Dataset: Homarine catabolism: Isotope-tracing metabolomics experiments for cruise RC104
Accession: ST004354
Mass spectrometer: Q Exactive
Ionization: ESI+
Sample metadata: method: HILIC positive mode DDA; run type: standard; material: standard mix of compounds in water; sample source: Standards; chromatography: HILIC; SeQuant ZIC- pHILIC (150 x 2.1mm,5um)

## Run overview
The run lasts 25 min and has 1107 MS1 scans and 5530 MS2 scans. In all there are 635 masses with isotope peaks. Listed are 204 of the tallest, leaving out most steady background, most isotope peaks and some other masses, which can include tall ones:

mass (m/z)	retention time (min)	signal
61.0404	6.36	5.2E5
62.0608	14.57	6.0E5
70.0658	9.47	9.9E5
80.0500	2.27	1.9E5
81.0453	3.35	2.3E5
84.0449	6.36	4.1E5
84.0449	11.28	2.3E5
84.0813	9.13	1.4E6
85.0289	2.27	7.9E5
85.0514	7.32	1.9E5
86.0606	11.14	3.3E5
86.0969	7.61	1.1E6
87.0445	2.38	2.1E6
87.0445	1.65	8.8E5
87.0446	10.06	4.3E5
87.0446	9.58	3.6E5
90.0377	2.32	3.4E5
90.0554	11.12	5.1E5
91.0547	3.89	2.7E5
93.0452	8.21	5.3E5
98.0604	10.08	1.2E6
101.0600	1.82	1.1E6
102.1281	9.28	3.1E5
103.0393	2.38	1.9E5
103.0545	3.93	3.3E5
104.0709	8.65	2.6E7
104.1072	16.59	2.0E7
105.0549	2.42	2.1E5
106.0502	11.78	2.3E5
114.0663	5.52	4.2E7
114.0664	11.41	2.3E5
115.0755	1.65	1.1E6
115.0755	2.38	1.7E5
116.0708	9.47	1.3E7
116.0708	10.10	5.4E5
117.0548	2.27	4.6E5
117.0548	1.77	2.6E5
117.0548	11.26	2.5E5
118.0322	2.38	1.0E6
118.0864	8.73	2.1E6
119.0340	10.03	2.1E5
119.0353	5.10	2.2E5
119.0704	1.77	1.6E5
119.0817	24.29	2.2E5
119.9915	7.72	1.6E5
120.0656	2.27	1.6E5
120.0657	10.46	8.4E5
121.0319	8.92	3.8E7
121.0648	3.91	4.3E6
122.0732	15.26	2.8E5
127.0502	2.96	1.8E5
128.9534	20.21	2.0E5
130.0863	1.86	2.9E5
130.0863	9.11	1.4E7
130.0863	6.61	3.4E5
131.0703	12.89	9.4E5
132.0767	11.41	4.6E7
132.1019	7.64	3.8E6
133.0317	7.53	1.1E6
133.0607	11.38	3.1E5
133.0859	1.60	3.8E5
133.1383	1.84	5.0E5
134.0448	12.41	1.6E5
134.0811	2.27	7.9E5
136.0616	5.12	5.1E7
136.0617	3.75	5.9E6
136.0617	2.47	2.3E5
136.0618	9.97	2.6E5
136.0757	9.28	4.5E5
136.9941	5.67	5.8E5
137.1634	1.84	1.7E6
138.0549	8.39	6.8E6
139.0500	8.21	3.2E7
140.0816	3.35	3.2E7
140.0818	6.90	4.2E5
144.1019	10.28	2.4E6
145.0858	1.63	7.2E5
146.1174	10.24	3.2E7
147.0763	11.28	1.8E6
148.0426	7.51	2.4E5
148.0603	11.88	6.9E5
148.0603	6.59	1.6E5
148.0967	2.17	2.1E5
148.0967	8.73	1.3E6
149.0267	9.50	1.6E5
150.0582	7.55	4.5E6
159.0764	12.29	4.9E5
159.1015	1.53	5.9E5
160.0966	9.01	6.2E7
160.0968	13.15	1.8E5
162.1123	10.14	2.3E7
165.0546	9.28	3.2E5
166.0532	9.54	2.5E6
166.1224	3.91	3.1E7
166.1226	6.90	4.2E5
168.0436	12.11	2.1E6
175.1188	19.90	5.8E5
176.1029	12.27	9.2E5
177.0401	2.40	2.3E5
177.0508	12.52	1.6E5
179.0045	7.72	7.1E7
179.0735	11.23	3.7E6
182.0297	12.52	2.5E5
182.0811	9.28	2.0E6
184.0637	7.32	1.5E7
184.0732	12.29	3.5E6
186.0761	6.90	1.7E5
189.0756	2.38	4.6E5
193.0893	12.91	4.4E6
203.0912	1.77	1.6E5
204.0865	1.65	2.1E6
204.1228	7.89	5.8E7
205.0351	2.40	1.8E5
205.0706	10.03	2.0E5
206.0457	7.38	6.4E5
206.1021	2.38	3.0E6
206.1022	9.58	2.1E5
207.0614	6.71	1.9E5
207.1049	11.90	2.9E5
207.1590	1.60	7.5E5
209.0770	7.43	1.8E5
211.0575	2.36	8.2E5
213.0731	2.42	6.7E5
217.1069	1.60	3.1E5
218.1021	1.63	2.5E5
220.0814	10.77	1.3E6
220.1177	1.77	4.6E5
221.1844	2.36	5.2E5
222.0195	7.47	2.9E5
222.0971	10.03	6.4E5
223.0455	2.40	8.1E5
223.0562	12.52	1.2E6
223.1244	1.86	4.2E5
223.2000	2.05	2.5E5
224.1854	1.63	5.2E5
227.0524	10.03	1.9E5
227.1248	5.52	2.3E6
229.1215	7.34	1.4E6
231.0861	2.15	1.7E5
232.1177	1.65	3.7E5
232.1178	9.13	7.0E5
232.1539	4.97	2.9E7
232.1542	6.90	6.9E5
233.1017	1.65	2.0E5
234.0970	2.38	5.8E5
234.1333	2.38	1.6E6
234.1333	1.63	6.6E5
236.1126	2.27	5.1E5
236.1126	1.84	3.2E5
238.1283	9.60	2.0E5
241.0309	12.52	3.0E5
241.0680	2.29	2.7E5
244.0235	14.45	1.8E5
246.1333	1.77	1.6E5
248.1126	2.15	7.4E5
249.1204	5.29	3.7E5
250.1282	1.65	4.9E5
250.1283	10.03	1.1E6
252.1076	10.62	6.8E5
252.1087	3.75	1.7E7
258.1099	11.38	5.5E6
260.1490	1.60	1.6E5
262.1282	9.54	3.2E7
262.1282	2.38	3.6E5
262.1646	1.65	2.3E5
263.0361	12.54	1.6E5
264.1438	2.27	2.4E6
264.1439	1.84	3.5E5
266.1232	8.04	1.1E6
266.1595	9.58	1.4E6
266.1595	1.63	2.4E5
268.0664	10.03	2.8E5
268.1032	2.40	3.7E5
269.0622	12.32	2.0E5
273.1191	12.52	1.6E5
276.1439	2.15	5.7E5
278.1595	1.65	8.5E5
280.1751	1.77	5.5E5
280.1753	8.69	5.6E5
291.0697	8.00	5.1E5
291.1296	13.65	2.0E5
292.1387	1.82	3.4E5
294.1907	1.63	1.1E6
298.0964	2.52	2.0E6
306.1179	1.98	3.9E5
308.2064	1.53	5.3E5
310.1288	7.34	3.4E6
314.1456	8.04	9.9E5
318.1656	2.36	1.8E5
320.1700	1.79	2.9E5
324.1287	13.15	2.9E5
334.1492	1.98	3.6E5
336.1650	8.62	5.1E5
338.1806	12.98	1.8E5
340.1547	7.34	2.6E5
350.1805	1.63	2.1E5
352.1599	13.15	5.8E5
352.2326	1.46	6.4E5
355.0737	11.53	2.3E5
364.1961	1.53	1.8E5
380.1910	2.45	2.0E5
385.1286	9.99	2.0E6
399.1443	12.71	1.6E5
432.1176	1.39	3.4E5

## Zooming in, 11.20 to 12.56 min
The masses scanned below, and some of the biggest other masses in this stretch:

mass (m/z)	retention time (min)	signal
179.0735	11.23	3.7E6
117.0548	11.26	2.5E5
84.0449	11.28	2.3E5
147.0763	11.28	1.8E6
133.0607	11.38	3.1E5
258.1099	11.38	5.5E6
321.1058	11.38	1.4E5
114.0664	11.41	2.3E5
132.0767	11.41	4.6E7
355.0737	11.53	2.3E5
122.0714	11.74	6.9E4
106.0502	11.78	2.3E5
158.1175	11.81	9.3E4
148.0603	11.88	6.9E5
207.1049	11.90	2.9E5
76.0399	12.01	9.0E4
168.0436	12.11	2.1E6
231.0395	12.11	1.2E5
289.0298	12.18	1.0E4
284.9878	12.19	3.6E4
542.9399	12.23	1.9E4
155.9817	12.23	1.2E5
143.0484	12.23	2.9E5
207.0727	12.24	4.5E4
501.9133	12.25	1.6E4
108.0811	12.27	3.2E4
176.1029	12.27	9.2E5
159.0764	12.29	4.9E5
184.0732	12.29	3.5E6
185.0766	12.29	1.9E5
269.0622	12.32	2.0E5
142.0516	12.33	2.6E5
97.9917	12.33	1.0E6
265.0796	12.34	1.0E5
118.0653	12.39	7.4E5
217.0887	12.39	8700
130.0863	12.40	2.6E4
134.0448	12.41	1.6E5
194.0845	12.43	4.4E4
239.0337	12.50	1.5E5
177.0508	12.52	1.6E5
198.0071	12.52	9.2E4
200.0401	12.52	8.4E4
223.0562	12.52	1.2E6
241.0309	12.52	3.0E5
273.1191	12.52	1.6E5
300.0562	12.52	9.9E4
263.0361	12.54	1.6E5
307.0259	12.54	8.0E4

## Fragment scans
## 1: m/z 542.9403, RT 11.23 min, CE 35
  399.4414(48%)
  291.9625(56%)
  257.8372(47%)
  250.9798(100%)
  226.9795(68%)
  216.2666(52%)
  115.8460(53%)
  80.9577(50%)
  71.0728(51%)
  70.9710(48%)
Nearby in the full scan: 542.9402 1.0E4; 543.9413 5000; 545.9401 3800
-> Likely inorganic or metal-containing ion. Confidence 0.65.

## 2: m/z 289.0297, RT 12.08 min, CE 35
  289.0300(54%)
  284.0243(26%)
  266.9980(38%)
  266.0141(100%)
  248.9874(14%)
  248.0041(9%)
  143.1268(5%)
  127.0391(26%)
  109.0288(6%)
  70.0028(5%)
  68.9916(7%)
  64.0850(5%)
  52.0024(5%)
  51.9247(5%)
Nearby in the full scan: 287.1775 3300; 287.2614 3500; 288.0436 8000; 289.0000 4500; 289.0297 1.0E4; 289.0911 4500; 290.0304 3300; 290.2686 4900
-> By mass alone: 109.0288 C6H5O2+. No confident formula. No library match.

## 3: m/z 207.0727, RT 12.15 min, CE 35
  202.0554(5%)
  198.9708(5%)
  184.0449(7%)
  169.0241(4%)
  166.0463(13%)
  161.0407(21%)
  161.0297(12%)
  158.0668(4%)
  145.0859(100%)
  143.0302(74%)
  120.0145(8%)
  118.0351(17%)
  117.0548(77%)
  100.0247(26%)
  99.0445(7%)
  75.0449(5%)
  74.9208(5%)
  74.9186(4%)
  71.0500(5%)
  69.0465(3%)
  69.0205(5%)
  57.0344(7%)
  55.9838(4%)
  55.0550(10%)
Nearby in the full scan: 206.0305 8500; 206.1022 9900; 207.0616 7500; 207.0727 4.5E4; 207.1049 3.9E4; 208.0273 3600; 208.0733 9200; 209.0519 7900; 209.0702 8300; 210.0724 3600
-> By mass alone: 117.0548 C5H9O3+, 99.0445 C5H7O2+. No confident formula. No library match. The spectrum may be mixed.

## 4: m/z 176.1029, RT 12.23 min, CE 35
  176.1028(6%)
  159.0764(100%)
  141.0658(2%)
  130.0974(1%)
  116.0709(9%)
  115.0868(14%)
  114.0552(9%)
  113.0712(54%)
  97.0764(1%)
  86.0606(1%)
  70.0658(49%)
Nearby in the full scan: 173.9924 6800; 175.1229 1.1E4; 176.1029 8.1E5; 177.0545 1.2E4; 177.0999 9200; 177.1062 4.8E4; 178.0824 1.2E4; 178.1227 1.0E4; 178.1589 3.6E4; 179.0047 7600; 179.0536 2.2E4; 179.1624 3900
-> [M+H]+ of Citrulline (C6H13N3O3); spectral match. NC(=O)NCCCC(N)C(=O)O. Compound class: Carboxylic acids and derivatives.
Peaks: m/z 70.0658 C4H8N+; m/z 86.0606 C4H8NO+ loss of C2H6N2O2; m/z 97.0764 C5H9N2+ loss of CH5NO3; m/z 113.0712 C5H9N2O+ loss of CH5NO2; m/z 114.0552 C5H8NO2+ loss of CH6N2O; m/z 115.0868 C5H11N2O+ loss of CH3NO2; m/z 116.0709 C5H10NO2+ from *CCCC(N)C(=O)O; m/z 130.0974 C5H12N3O+ loss of CH2O2; m/z 141.0658 C6H9N2O2+ loss of H2O + NH3; m/z 159.0764 C6H11N2O3+ loss of NH3; m/z 176.1028 C6H14N3O3+ precursor

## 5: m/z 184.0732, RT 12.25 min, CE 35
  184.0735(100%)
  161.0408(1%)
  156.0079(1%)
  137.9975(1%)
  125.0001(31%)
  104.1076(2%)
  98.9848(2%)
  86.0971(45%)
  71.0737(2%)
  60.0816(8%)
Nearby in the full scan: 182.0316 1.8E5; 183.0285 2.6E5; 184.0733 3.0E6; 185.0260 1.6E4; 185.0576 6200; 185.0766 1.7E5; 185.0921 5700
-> The ion is C5H15NO4P+. Confidence 1.00.
Peaks: m/z 60.0816 C3H10N+; m/z 86.0971 C5H12N+ loss of H3PO4; m/z 98.9848 H4O4P+ loss of C5H11N; m/z 125.0001 C2H6O4P+ loss of C3H9N; m/z 184.0735 C5H15NO4P+ precursor

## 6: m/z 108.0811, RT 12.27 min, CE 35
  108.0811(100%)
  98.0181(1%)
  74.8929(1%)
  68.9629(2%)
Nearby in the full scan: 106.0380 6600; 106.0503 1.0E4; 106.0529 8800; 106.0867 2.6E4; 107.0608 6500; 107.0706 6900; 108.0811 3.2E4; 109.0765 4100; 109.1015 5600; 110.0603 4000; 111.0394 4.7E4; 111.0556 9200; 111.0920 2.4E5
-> Tentative composition C7H10N+. This scan alone may not settle the call.

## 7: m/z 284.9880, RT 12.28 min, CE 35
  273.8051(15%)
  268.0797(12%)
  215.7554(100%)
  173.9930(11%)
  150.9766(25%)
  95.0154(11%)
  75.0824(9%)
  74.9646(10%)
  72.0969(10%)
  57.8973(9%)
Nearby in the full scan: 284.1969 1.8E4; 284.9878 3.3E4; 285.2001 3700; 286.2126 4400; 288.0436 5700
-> Likely inorganic or metal-containing ion. Confidence 0.65.

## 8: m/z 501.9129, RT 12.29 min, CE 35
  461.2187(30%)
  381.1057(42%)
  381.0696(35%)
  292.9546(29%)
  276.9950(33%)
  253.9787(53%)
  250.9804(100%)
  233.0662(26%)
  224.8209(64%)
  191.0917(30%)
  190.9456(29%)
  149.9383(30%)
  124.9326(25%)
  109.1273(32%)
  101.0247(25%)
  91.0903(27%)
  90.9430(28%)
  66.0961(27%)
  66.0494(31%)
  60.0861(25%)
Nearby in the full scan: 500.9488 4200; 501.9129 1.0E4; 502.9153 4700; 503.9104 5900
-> Likely inorganic or metal-containing ion. This scan alone may not settle the call. Confidence 0.78.

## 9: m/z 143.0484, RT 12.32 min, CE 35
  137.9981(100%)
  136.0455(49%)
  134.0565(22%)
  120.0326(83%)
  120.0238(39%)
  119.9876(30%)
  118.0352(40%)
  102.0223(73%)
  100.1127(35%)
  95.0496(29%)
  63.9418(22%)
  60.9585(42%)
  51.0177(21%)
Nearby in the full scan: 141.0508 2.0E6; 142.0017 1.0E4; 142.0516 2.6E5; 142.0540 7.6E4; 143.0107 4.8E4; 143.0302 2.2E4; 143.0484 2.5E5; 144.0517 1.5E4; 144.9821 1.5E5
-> By mass alone: 95.0496 C6H7O+. No confident formula. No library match.

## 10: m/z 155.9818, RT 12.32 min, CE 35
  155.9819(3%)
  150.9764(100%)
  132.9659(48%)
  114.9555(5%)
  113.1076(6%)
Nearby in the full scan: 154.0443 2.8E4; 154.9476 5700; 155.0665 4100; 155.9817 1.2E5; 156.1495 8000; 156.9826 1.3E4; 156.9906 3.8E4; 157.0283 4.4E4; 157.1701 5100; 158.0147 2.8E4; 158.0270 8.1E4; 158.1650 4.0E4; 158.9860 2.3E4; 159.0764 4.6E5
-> Likely inorganic or metal-containing ion. Confidence 0.80.

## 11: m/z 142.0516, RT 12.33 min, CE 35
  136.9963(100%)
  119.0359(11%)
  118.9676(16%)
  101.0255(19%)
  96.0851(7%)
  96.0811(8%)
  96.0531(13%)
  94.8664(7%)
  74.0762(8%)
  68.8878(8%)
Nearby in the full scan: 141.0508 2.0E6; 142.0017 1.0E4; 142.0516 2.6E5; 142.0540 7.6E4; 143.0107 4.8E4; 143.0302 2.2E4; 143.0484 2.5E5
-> No confident formula. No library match.

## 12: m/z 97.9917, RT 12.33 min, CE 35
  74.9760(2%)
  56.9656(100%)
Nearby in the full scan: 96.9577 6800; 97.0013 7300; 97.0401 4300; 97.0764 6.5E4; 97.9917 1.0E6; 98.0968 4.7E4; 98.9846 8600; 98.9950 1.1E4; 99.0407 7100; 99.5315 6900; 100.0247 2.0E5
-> Likely inorganic or metal-containing ion. This scan alone may not settle the call. Confidence 0.78.

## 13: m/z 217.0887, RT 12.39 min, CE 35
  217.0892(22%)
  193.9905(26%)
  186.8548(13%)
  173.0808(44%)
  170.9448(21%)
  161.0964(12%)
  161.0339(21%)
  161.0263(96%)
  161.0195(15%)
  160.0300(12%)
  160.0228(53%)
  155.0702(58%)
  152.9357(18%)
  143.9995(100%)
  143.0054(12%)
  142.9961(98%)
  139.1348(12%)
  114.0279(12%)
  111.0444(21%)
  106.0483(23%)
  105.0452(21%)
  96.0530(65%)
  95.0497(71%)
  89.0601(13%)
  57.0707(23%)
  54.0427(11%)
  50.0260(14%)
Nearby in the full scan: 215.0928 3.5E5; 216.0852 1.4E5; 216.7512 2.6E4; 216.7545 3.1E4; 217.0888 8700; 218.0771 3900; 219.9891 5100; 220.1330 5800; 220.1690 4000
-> Losses from the precursor: C4H8 to 161.0263. By mass alone: 111.0444 C6H7O2+, 95.0497 C6H7O+, 89.0601 C4H9O2+. No confident formula. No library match. The spectrum may be mixed.

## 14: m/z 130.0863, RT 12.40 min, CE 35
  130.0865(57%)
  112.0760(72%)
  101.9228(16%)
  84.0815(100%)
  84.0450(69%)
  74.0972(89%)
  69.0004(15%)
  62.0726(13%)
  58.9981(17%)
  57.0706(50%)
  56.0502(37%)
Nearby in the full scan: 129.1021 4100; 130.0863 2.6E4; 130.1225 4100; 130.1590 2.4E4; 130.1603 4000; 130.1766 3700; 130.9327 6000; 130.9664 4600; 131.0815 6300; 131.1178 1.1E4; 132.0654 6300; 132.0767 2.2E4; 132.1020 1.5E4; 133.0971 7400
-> The ion is C6H12NO2+. This scan alone may not settle the call. Confidence 0.97. The spectrum may be mixed.
Peaks: m/z 56.0502 C3H6N+ loss of C3H6O2; m/z 57.0706 C4H9+ loss of C2H3NO2; m/z 74.0972 C4H12N+ loss of C2O2; m/z 84.0450 C4H6NO+ loss of C2H6O; m/z 84.0815 C5H10N+ loss of CH2O2; m/z 112.0760 C6H10NO+ loss of H2O; m/z 130.0865 C6H12NO2+ precursor

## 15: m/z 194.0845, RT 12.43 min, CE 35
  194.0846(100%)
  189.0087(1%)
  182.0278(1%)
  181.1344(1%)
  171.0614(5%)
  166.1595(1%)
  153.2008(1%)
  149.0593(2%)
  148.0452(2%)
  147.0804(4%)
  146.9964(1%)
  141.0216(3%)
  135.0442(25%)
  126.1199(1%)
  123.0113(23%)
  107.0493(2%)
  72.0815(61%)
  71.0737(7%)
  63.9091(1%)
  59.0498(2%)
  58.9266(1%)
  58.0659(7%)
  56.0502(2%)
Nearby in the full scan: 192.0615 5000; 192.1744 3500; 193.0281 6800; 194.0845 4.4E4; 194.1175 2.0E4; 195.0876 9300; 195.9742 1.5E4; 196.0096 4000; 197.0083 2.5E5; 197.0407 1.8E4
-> Tentative composition C7H16NO3S+. Confidence 0.77.
Peaks: m/z 58.0659 C3H8N+; m/z 72.0815 C4H10N+; m/z 123.0113 C3H7O3S+ loss of C4H9N; m/z 194.0846 C7H16NO3S+ precursor

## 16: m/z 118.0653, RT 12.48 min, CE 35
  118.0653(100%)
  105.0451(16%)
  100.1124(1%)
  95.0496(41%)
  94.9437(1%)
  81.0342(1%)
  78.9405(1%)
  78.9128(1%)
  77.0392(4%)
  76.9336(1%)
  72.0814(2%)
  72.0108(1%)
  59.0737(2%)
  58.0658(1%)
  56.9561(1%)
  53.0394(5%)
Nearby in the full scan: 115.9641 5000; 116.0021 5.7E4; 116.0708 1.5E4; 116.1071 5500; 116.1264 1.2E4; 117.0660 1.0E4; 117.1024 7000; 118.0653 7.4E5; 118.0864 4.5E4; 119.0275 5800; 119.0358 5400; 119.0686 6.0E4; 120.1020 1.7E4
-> Tentative composition C8H8N+.

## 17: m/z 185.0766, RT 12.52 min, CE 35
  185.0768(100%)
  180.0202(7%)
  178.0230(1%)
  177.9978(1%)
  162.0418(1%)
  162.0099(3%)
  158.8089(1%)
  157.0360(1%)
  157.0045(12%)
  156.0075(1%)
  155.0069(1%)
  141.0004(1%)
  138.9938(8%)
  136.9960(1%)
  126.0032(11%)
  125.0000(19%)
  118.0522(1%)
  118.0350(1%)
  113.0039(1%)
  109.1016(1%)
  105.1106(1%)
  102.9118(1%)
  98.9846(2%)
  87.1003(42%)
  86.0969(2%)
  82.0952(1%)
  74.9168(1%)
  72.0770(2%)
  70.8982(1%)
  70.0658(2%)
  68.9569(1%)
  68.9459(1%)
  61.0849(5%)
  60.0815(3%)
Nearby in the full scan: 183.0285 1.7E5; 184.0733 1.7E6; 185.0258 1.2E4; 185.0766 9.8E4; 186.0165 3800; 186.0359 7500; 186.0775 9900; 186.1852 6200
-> The ion is C5H15NO4P+. The selected precursor is its M+1 isotope peak.

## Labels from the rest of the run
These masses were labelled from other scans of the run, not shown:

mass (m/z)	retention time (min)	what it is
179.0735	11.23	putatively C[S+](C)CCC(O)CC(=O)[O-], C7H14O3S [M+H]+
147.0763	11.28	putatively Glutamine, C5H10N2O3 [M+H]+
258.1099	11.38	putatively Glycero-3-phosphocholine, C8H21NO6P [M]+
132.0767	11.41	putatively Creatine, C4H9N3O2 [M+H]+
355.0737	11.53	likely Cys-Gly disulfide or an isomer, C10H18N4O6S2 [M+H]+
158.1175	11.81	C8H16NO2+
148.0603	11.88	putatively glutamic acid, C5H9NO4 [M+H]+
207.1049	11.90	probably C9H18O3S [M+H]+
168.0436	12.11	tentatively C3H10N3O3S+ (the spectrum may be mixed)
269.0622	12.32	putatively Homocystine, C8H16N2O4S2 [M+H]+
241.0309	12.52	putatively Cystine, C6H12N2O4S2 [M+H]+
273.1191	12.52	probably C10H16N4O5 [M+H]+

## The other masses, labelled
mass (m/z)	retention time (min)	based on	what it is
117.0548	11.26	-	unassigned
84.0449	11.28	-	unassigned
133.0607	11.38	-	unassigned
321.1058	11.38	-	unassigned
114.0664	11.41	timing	probably [M+H-H2O]+ of the molecule that gives 132.0767 (putatively Creatine)
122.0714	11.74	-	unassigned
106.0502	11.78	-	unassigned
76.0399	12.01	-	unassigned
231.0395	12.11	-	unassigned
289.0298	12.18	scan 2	unassigned
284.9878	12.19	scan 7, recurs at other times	probably an inorganic or metal-containing ion (perhaps background, or a peak's tail)
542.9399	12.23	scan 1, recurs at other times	probably an inorganic or metal-containing ion (perhaps background, or a peak's tail)
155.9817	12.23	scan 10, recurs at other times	probably an inorganic or metal-containing ion (perhaps background, or a peak's tail)
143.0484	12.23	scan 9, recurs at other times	unassigned (perhaps background, or a peak's tail)
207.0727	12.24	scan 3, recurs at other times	unassigned (perhaps background, or a peak's tail)
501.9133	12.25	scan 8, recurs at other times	probably an inorganic or metal-containing ion (perhaps background, or a peak's tail)
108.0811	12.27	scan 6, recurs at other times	tentatively C7H10N+ (perhaps background, or a peak's tail)
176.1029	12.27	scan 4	putatively Citrulline, C6H13N3O3 [M+H]+
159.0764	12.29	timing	probably [M+H-NH3]+ of the molecule that gives 176.1029 (putatively Citrulline)
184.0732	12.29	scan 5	C5H15NO4P+
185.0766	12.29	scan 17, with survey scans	probably an isotope peak of 184.0732
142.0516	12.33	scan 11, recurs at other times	unassigned (perhaps background, or a peak's tail)
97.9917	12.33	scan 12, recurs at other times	probably an inorganic or metal-containing ion (perhaps background, or a peak's tail)
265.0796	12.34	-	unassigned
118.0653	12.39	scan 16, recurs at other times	tentatively C8H8N+ (perhaps background, or a peak's tail)
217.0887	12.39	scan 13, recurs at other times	unassigned (perhaps background, or a peak's tail)
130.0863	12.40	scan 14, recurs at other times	probably C6H12NO2+ (the spectrum may be mixed) (perhaps background, or a peak's tail)
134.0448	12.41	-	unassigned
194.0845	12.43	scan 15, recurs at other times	tentatively C7H16NO3S+ (perhaps background, or a peak's tail)
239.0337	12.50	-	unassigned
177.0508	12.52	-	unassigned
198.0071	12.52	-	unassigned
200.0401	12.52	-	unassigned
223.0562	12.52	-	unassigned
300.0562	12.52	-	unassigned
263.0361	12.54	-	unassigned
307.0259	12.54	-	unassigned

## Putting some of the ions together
- At 11.41 min, 2 masses probably come from one molecule, putatively Creatine (C4H9N3O2): 132.0767 [M+H]+ and 114.0664 [M+H-H2O]+.
- At 12.27 min, 2 masses probably come from one molecule, putatively Citrulline (C6H13N3O3): 176.1029 [M+H]+ and 159.0764 [M+H-NH3]+.